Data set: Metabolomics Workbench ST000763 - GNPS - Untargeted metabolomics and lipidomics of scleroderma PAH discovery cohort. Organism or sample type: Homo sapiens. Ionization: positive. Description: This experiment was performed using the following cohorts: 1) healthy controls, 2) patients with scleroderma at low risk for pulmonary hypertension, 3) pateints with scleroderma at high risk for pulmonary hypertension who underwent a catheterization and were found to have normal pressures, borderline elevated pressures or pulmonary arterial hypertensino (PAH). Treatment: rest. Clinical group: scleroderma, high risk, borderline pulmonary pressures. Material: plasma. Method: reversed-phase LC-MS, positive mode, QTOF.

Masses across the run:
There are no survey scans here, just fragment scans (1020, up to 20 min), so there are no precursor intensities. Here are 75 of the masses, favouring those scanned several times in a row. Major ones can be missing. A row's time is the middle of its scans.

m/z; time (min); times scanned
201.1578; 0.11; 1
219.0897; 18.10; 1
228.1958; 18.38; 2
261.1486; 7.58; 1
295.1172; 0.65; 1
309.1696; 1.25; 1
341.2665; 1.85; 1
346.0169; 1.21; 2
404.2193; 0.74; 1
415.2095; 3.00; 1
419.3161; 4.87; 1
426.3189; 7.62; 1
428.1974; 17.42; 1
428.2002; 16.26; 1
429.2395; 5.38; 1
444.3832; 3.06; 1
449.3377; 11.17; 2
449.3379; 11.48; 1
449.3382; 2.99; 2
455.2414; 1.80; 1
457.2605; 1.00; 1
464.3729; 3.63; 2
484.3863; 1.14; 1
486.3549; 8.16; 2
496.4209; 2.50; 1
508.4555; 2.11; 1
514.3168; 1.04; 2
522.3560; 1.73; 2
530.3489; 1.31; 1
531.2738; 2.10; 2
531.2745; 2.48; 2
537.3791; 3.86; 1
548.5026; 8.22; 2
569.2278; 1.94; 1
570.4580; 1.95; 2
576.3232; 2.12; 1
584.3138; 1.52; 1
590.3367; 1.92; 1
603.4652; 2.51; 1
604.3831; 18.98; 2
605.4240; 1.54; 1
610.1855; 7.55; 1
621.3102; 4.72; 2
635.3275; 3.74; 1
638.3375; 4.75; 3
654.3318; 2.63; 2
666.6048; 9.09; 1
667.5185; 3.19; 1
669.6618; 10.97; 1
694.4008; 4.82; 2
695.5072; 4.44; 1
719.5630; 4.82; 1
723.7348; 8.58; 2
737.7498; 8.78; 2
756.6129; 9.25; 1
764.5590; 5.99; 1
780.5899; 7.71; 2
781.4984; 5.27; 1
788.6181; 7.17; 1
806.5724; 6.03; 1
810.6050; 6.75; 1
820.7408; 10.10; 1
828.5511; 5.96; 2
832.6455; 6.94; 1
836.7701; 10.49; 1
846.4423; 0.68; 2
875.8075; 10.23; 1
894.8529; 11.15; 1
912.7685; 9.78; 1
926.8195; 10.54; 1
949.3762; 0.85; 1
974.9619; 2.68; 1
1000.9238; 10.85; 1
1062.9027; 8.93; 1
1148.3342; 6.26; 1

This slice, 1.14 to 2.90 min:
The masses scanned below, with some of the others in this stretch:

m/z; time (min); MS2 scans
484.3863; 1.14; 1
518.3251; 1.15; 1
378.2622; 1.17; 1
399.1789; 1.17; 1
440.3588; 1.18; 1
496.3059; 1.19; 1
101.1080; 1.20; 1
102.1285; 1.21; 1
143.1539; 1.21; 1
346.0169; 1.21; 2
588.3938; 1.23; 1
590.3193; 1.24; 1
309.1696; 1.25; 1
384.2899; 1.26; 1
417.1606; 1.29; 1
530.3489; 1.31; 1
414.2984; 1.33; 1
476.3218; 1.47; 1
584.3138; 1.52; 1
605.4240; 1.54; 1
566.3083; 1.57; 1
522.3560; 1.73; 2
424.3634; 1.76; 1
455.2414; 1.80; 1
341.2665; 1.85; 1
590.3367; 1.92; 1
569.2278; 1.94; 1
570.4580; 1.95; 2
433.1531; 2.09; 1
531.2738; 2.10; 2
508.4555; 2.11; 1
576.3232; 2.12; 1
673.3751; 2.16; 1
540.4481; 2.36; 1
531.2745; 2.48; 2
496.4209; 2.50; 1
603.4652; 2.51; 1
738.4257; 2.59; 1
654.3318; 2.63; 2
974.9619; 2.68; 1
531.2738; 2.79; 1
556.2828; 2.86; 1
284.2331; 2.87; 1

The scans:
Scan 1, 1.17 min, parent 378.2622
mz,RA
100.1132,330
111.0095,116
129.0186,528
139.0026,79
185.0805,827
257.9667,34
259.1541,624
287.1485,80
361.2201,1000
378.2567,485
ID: Ion formula probably C22H36NO4+. A better scan would help confirm this.

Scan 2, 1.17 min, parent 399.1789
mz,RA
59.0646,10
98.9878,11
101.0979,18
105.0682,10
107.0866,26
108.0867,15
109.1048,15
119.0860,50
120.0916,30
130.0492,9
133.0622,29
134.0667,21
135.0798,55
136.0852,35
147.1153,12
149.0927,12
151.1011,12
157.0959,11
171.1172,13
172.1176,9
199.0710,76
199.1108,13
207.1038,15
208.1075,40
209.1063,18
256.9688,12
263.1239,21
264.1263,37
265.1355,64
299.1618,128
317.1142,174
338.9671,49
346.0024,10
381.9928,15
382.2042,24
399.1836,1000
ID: Small ions: 171.1172 C13H15+, 130.0492 C5H8NO3+, 119.0860 C9H11+, 107.0866 C8H11+.

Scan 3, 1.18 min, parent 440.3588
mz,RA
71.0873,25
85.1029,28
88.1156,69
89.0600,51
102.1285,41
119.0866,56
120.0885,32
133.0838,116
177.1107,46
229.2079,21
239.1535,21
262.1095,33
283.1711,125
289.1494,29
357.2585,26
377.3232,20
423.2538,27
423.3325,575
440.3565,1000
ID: Tentatively CCCCCCCCCCOCCOCCOCCOCCOCCOCCO or a related isomer (C22H46O7, [M+NH4]+). Estimated probability 0.51. Likely class: Organooxygen compounds. A better scan would help confirm this.
Assigned peaks:
- 440.3565: precursor
- 423.3325: C22H47O7+ (loss of NH3)
- 119.0866: C9H11+
- 89.0600: C4H9O2+

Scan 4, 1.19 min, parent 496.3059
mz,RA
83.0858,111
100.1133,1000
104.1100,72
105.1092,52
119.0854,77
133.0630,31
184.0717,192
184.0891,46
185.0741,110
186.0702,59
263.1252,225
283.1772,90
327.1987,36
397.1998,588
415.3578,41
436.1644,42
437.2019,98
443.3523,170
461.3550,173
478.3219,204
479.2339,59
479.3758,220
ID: Small ions: 119.0854 C9H11+, 83.0858 C6H11+.

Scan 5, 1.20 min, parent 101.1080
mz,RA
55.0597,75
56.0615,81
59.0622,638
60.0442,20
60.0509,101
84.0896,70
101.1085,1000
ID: Ion formula probably C5H13N2+. May be an in-source fragment.

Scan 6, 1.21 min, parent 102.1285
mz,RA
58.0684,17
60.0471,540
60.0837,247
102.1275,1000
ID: Ion formula probably C6H16N+.

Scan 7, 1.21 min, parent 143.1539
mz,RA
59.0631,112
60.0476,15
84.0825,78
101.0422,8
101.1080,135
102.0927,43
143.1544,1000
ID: C8H19N2+; most likely C8H18N2 as [M+H]+. No structure assigned.

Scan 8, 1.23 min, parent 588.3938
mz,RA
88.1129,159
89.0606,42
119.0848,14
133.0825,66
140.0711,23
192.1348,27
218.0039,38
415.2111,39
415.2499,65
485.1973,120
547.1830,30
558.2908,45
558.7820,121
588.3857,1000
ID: Small ions: 140.0711 C7H10NO2+, 89.0606 C4H9O2+, 88.1129 C5H14N+.

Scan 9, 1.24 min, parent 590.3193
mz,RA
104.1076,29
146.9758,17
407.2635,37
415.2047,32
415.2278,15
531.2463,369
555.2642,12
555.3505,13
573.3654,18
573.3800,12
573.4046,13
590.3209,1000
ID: Probably LPC 22:6, C30H50NO7P, as [M+Na]+. Estimated probability 0.70.
Assigned peaks:
- 590.3209: precursor
- 531.2463: C27H41NaO7P+ (loss of C3H9N)
- 415.2278: C28H31O3+
- 104.1076: C5H14NO+

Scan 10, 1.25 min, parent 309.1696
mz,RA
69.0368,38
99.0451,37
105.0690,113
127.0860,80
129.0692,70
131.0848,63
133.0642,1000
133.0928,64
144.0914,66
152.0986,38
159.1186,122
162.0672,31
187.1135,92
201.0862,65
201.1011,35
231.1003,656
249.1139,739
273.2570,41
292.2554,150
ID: Ion formula probably C17H25O5+. A better scan would help confirm this. Estimated probability 0.72.
Assigned peaks:
- 249.1139: C14H17O4+ (loss of C3H8O)
- 133.0642: C9H9O+ (loss of C8H16O4)
- 131.0848: C10H11+ (loss of C7H14O5)
- 129.0692: C10H9+ (loss of C7H16O5)

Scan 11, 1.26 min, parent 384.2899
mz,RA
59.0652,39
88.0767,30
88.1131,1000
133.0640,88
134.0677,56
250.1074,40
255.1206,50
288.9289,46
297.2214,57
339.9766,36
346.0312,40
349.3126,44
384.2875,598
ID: Formula candidates: C25H38NO2+ 0.54. If right, neutral C25H37NO2, [M+H]+. If C25H38NO2+: assigned ions: 297.2214 C21H29O+, 133.0640 C9H9O+, 88.1131 C5H14N+.

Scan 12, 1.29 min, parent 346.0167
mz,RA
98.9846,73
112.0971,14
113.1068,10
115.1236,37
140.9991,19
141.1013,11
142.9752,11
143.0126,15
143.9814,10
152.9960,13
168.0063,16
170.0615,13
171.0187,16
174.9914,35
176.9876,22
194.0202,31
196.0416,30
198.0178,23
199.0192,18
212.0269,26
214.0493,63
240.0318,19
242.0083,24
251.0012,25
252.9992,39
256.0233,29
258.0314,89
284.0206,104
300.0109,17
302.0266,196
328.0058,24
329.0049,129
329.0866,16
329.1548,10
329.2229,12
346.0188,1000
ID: Reads as metal adduct ion. Estimated probability 0.65.

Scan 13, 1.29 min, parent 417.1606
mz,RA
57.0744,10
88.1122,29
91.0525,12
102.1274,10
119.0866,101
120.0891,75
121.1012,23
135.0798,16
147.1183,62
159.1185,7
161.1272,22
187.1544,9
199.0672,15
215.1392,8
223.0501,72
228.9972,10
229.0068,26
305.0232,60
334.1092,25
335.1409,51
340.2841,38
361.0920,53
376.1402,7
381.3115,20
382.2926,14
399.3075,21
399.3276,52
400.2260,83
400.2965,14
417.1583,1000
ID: Small ions: 121.1012 C9H13+, 119.0866 C9H11+, 102.1274 C6H16N+, 88.1122 C5H14N+.

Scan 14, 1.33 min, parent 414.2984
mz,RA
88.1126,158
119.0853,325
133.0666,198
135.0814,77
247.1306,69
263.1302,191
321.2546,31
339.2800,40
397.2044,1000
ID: Small ions: 135.0814 C9H11O+, 119.0853 C9H11+, 88.1126 C5H14N+.

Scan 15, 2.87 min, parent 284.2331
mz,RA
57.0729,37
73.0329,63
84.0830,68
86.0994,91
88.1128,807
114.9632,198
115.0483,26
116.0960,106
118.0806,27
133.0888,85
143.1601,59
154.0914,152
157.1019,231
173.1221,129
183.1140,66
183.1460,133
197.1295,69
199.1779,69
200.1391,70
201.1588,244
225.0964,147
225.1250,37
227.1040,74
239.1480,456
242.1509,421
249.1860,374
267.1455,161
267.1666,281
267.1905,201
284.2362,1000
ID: Small ions: 88.1128 C5H14N+.

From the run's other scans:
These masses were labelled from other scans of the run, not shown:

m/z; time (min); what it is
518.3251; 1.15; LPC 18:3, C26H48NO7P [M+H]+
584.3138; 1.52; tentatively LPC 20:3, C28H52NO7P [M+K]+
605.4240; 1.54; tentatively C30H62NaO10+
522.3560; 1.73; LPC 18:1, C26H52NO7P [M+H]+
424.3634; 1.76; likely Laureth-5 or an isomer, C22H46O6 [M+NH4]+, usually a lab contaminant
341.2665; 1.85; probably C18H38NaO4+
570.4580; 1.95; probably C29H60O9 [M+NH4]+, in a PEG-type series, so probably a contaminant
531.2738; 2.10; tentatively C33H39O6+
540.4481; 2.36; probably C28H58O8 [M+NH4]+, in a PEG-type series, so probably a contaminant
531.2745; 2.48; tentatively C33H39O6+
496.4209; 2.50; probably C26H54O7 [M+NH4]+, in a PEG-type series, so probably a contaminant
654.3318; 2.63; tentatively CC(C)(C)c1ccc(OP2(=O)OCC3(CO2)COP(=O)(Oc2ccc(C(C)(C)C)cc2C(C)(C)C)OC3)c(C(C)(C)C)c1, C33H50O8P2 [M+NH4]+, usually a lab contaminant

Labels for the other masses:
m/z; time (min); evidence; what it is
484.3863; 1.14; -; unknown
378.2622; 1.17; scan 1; tentatively C22H36NO4+
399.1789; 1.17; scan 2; unknown
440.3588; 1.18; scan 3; tentatively CCCCCCCCCCOCCOCCOCCOCCOCCOCCO or an isomer, C22H46O7 [M+NH4]+, usually a lab contaminant
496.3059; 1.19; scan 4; unknown
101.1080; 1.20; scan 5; tentatively C5H13N2+
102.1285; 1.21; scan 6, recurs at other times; tentatively C6H16N+ (perhaps background, or a peak's tail)
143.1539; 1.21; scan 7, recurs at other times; probably C8H18N2 [M+H]+ (perhaps background, or a peak's tail)
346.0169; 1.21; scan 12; probably a metal adduct ion
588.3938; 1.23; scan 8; unknown
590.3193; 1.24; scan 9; likely LPC 22:6, C30H50NO7P [M+Na]+
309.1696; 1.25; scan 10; tentatively C17H25O5+
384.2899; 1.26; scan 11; unknown
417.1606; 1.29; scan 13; unknown
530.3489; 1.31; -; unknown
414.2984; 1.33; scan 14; unknown
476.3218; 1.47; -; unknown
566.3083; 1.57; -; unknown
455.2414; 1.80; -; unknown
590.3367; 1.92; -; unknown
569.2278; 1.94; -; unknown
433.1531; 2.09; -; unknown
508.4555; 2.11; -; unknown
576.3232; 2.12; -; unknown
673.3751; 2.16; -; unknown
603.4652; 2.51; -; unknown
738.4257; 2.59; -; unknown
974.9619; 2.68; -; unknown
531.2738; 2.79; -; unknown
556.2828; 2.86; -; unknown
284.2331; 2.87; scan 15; unknown